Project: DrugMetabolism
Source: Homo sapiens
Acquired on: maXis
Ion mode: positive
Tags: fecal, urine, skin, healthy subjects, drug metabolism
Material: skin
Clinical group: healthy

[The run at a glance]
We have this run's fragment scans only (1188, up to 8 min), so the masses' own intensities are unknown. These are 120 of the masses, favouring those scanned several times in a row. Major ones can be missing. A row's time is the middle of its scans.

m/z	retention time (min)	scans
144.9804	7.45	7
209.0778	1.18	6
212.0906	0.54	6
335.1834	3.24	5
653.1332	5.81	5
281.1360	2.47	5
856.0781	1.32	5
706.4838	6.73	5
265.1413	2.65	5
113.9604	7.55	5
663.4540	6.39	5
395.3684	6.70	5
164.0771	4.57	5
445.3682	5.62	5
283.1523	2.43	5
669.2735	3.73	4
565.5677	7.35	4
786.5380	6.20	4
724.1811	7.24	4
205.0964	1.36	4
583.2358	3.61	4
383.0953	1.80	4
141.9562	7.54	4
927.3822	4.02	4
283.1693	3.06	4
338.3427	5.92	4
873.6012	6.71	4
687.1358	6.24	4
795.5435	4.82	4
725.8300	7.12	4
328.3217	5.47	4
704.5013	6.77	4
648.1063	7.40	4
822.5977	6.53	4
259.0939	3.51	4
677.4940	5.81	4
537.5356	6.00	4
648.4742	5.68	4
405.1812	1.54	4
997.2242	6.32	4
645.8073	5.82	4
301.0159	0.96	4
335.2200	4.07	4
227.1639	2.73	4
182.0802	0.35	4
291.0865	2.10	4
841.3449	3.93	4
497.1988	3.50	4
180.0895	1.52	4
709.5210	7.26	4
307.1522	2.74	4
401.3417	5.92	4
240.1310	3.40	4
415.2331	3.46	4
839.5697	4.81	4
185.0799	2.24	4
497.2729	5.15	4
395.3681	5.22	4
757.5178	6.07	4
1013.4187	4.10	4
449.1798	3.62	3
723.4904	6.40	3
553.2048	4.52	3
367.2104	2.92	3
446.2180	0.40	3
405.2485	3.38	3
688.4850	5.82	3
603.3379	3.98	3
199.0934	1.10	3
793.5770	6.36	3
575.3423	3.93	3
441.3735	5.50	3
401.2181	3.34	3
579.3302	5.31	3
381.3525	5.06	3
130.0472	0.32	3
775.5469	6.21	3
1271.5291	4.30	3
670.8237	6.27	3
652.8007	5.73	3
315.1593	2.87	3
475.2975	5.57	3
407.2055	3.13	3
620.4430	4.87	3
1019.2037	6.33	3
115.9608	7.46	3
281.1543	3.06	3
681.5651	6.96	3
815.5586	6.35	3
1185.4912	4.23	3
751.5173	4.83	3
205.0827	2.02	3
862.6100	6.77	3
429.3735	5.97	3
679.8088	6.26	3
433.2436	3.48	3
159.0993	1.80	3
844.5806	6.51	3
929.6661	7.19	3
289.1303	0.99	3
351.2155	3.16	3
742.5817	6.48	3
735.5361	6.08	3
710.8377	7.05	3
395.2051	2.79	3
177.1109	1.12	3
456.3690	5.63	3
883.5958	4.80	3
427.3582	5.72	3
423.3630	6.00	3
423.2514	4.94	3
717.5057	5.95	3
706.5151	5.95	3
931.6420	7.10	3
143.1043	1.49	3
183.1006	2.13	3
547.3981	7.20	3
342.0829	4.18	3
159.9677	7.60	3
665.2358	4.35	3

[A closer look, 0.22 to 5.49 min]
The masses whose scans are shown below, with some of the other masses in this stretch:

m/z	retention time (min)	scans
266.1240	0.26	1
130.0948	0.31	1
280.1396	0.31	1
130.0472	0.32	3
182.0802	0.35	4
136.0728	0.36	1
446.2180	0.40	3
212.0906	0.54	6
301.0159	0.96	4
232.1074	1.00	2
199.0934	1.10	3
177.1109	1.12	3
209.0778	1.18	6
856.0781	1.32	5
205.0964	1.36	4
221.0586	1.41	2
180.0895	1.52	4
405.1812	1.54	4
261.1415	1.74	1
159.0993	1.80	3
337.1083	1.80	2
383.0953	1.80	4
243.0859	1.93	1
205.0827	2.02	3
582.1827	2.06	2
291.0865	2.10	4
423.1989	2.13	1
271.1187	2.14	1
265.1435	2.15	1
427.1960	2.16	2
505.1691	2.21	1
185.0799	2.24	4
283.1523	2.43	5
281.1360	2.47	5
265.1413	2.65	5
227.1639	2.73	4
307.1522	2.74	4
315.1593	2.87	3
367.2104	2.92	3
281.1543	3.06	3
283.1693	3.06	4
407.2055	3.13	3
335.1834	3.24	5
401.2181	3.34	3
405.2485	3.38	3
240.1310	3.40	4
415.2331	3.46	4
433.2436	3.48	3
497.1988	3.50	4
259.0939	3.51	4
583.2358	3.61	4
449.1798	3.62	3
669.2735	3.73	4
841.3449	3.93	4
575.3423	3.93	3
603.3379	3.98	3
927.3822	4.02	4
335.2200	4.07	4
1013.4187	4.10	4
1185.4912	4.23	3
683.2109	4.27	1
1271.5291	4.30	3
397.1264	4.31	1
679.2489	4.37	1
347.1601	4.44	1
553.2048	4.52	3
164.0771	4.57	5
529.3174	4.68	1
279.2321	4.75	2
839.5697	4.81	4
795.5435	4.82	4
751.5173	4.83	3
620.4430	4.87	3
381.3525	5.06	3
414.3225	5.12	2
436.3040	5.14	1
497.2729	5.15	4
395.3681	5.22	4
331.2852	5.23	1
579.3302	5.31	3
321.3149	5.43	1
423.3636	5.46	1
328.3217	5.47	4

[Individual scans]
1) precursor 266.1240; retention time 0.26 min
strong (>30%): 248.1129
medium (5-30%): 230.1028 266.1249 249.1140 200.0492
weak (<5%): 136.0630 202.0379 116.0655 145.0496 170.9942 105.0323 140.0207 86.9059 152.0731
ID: Likely formula C10H19NO7 ([M+H]+, ion C10H20NO7+). A better scan would help confirm this.
Annotated peaks: 105.0323: C7H5O+ | 145.0496: C6H9O4+ loss of C4H11NO3 | 230.1028: C10H16NO5+ loss of 2 H2O | 248.1129: C10H18NO6+ loss of H2O | 266.1249: precursor

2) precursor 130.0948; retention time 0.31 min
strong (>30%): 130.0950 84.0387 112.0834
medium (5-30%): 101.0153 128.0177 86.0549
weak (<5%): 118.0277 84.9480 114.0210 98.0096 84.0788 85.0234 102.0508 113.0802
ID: Precursor loses H2O to 112.0834. By mass alone: 84.0788 C5H10N+. No formula scored well. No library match.

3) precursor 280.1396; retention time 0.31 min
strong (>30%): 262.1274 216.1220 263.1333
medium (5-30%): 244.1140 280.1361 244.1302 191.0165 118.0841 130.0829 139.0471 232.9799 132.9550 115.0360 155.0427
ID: Likely formula C11H21NO7 ([M+H]+, ion C11H22NO7+). A better scan would help confirm this.
Possible structures for C11H21NO7 [M+H]+ (probability): CC(C)C(NCC(=O)C(O)C(O)C(O)CO)C(=O)O: 0.09 | N-(1-Deoxy-1-fructosyl)valine, CC(C)C(NCC1(O)OC(CO)C(O)C1O)C(=O)O: 0.07 | N-(1-deoxy-fructopyranos-1-yl)-valine betaine, CC(C)C(NCC1(O)OCC(O)C(O)C1O)C(=O)O: 0.07 | not listed: 0.77
Annotated peaks: 118.0841: C5H12NO2+ loss of C6H10O5 | 216.1220: C10H18NO4+ loss of CH2O2 + H2O | 262.1274: C11H20NO6+ loss of H2O | 280.1361: precursor

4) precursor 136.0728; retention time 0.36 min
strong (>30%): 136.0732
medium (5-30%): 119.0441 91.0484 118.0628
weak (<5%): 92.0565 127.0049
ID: Ion formula probably C6H11NNaO+. A better scan would help confirm this.

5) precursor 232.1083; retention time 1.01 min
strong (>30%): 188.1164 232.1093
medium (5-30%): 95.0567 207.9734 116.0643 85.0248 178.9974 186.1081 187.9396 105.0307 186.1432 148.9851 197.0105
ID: Precursor loses CO2 to 188.1164. Ranked ion formulas (unconfirmed): C12H14N3O2+, score 0.11. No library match.

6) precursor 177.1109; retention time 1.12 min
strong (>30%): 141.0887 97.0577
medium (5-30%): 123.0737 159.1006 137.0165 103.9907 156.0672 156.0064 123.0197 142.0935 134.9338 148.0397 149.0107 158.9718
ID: Likely formula C8H16O4 ([M+H]+, ion C8H17O4+). A better scan would help confirm this.
Possible structures for C8H16O4 [M+H]+ (probability): CC(O)C1(O)CCC(O)OC1C (in silico): 0.07 | 2,3-Dihydropyrenophorolic acid, CC(O)CCC(O)CCC(=O)O: 0.04 | not listed: 0.89
Annotated peaks: 141.0887: C8H13O2+ loss of 2 H2O | 159.1006: C8H15O3+ loss of H2O

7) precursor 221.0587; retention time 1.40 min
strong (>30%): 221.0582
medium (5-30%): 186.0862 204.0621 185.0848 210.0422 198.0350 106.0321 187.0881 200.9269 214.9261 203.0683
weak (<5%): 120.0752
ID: Ion formula C10H10ClN4+; adduct and structure open. A better scan would help confirm this.

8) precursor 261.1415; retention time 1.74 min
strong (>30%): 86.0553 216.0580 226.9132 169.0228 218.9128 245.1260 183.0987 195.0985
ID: Ion formula probably C11H21N2O5+. A better scan would help confirm this.

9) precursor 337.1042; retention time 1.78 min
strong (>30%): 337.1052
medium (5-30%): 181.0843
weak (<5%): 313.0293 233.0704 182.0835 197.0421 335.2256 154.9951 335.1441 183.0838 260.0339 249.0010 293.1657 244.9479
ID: Likely Diethylene glycol dibenzoate, O=C(OCCOCCOC(=O)c1ccccc1)c1ccccc1 (C18H18O5, [M+Na]+). Another ion of the same compound would help confirm this.

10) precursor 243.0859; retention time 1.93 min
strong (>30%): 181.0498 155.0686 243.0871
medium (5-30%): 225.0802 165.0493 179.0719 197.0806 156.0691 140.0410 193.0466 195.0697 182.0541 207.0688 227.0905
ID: Ion formula probably C11H15O6+.

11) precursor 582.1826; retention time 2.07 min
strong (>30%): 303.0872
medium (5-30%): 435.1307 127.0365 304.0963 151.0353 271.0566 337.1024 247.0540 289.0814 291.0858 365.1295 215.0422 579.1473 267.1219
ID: Ion formula probably C26H32NO14+.
Annotated peaks: 267.1219: C14H19O5+ | 271.0566: C15H11O5+ | 291.0858: C15H15O6+ | 304.0963: C19H14NO3+ | 337.1024: C20H17O5+

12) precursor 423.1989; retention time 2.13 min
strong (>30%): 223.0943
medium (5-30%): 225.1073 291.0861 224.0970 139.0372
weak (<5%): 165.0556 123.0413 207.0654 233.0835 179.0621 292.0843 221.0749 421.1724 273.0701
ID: Ion formula probably C20H32NaO8+. Likely class: Macrolides and analogues.
Annotated peaks: 225.1073: C10H18NaO4+ loss of C10H14O4

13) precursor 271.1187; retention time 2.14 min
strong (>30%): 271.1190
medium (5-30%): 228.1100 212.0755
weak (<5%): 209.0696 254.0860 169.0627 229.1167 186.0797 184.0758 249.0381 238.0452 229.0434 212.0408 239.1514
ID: Likely formula C14H14N4O2 ([M+H]+, ion C14H15N4O2+).
Possible structures for C14H14N4O2 [M+H]+ (probability): NC(=O)N1CCCc2cc(-c3cncc(O)c3)cnc21: 0.31 | not listed: 0.69
Annotated peaks: 184.0758: C12H10NO+ loss of C2H5N3O | 209.0696: C13H9N2O+ loss of CH6N2O | 228.1100: C13H14N3O+ loss of HNCO | 271.1190: precursor

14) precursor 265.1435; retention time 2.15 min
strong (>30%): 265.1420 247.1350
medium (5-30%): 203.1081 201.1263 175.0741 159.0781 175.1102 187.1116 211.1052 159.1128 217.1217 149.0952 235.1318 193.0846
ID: Ion formula C15H21O4+; adduct and structure open.

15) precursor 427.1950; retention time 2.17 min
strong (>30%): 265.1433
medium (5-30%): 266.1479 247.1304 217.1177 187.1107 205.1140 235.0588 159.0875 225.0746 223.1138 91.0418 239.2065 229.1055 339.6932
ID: Ion formula probably C21H31O9+. A better scan would help confirm this.
Annotated peaks: 187.1107: C13H15O+ | 225.0746: C11H13O5+ | 229.1055: C11H17O5+ loss of C10H14O4 | 235.0588: C12H11O5+ loss of C9H20O4 | 247.1304: C15H19O3+ loss of C6H12O6 | 265.1433: C15H21O4+ loss of C6H10O5

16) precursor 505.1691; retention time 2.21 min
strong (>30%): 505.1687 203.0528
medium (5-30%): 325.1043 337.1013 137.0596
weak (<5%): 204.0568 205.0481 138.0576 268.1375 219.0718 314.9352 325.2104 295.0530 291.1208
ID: Likely formula C23H30O11 ([M+Na]+, ion C23H30NaO11+).
Annotated peaks: 137.0596: C8H9O2+ | 325.1043: C17H18NaO5+ loss of C6H12O6 | 337.1013: C18H18NaO5+ loss of C5H12O6 | 505.1687: precursor

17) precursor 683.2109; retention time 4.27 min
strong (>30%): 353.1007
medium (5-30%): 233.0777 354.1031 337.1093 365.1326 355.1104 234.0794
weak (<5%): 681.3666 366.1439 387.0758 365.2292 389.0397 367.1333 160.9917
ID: Likely formula C18H18O6 ([2M+Na]+, ion C36H36NaO12+). Another ion of the same compound would help confirm this.

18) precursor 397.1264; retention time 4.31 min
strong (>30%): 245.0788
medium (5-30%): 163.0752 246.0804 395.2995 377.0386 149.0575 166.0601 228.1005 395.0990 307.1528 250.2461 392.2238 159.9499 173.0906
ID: Ion formula probably C20H22NaO7+. A better scan would help confirm this.
Annotated peaks: 163.0752: C10H11O2+

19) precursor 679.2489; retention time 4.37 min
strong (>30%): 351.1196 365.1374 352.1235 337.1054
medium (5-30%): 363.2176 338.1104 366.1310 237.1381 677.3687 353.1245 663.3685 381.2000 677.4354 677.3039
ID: Likely formula C19H20O5 ([2M+Na]+, ion C38H40NaO10+). Another ion of the same compound would help confirm this.
Annotated peaks: 363.2176: C21H31O5+ | 381.2000: C22H30NaO4+

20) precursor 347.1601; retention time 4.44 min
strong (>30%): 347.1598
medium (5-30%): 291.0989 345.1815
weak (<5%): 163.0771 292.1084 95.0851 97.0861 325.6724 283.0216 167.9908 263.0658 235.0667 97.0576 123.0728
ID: Ion formula probably C14H29NaO6P+. A better scan would help confirm this.

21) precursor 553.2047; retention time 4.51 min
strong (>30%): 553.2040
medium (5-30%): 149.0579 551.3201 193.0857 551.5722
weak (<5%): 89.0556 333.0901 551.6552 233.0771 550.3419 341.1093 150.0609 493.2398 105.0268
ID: Ion formula probably C28H34NaO10+.
Possible structures for C28H34O10 [M+Na]+ (probability): bis[2-(2-benzoyloxyethoxy)ethyl] hexanedioate, O=C(CCCCC(=O)OCCOCCOC(=O)c1ccccc1)OCCOCCOC(=O)c1ccccc1: 0.14 | not listed: 0.86
Annotated peaks: 193.0857: C11H13O3+ | 233.0771: C11H14NaO4+ | 333.0901: C15H18NaO7+ | 553.2040: precursor

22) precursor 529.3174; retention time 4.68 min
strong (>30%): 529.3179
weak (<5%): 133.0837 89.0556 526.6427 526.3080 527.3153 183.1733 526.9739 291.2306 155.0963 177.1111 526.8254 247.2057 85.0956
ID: No formula scored well. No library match.

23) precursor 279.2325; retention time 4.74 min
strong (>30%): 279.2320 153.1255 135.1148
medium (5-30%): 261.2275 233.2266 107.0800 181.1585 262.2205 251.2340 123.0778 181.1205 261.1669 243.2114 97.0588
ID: Ion formula probably C18H31O2+.

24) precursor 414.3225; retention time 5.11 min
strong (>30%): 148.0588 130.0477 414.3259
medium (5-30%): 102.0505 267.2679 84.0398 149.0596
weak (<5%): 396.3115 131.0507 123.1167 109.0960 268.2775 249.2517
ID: Putatively Glu-C18:0 (C23H43NO5, [M+H]+): CCCCCCCCCCCCCCCCCC(=O)NC(CCC(=O)O)C(=O)O The spectrum does not place double bonds or branches.
Annotated peaks: 123.1167: C9H15+ | 130.0477: C5H8NO3+ | 148.0588: C5H10NO4+ | 267.2679: C18H35O+ loss of C5H9NO4

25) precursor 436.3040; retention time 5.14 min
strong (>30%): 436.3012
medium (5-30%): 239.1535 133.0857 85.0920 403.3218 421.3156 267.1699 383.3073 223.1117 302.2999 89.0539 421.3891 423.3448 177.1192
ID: Appears at about the same time as scan 24, and together they fit one molecule, C23H43NO5, as [M+H]+ there and [M+Na]+ here. That would make the ion C23H43NNaO5+.

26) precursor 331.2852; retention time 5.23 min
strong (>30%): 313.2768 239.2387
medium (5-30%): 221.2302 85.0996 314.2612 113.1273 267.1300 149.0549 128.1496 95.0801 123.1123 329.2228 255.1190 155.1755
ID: Ion formula probably C19H39O4+.

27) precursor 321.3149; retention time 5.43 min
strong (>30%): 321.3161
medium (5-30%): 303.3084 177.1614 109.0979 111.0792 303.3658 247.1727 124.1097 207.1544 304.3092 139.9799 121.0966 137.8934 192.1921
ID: Ion formula probably C22H41O+. A better scan would help confirm this.

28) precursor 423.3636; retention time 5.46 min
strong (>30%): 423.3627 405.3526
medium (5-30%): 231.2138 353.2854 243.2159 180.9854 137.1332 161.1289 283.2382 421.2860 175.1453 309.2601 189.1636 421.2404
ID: Ion formula probably C30H47O+. A better scan would help confirm this.

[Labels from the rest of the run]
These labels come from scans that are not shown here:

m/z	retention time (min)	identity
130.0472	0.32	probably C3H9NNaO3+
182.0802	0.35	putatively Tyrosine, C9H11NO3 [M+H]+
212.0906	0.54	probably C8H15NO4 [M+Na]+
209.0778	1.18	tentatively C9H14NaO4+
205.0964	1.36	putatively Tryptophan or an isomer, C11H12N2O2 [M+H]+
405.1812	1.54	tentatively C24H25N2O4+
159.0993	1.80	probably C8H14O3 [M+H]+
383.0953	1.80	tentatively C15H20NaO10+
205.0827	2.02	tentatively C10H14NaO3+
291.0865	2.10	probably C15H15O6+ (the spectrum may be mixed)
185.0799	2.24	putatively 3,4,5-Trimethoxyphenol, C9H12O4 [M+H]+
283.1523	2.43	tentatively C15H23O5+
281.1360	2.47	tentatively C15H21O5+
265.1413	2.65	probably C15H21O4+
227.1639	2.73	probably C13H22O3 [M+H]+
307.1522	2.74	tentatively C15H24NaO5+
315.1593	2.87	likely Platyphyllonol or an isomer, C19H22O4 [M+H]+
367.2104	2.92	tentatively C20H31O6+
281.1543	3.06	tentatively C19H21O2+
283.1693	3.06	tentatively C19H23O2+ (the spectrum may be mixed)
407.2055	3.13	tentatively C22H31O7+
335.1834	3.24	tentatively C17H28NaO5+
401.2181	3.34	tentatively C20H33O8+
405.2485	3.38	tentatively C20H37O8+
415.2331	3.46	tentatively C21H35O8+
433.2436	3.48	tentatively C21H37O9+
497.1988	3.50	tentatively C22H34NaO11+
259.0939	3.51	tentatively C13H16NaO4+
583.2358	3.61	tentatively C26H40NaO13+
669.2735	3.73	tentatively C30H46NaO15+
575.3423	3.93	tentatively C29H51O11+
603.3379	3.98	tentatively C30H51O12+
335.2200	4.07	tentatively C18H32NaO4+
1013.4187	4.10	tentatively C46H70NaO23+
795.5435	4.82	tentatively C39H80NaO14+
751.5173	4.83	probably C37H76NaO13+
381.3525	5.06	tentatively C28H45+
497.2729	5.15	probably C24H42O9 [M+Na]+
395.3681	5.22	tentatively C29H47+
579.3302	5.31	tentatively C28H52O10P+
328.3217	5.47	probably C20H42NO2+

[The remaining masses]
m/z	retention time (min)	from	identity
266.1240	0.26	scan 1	probably C10H19NO7 [M+H]+
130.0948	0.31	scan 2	not assigned
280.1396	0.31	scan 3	probably C11H21NO7 [M+H]+
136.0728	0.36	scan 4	tentatively C6H11NNaO+
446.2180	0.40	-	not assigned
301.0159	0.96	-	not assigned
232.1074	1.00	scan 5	not assigned
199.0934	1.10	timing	probably [M+Na]+ of the molecule that gives 177.1109 (C8H16O4)
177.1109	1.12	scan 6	probably C8H16O4 [M+H]+
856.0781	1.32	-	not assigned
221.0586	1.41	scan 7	probably C10H10ClN4+
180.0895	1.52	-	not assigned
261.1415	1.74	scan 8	tentatively C11H21N2O5+
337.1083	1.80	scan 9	likely Diethylene glycol dibenzoate, C18H18O5 [M+Na]+, usually a lab contaminant
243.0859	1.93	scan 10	tentatively C11H15O6+
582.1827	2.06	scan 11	tentatively C26H32NO14+
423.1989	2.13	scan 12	tentatively C20H32NaO8+
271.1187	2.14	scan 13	probably C14H14N4O2 [M+H]+
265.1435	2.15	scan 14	probably C15H21O4+
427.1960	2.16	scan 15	tentatively C21H31O9+
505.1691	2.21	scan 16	probably C23H30O11 [M+Na]+
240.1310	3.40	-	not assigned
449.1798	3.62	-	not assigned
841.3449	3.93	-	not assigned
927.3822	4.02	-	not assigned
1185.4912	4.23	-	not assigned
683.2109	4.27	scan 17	probably C18H18O6 [2M+Na]+
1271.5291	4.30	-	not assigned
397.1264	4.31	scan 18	tentatively C20H22NaO7+
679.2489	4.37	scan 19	probably C19H20O5 [2M+Na]+
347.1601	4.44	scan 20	tentatively C14H29NaO6P+
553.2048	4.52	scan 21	tentatively C28H34NaO10+
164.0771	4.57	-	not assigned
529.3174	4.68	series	likely an ethoxylated polymer, in a series with steps of C2H4O
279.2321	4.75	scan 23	tentatively C18H31O2+
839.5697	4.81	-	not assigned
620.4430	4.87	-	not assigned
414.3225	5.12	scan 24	putatively Glu-C18:0 or an isomer, C23H43NO5 [M+H]+
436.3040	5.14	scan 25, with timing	probably [M+Na]+ of the molecule that gives 414.3225 (putatively Glu-C18:0 or an isomer)
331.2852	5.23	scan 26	tentatively C19H39O4+
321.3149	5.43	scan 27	tentatively C22H41O+
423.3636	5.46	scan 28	tentatively C30H47O+

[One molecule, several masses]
- At 1.12 min, 2 masses probably come from one molecule, C8H16O4: 177.1109 [M+H]+ and 199.0934 [M+Na]+.
- At 5.12 min, 2 masses probably come from one molecule, putatively Glu-C18:0 or an isomer (C23H43NO5): 414.3225 [M+H]+ and 436.3040 [M+Na]+.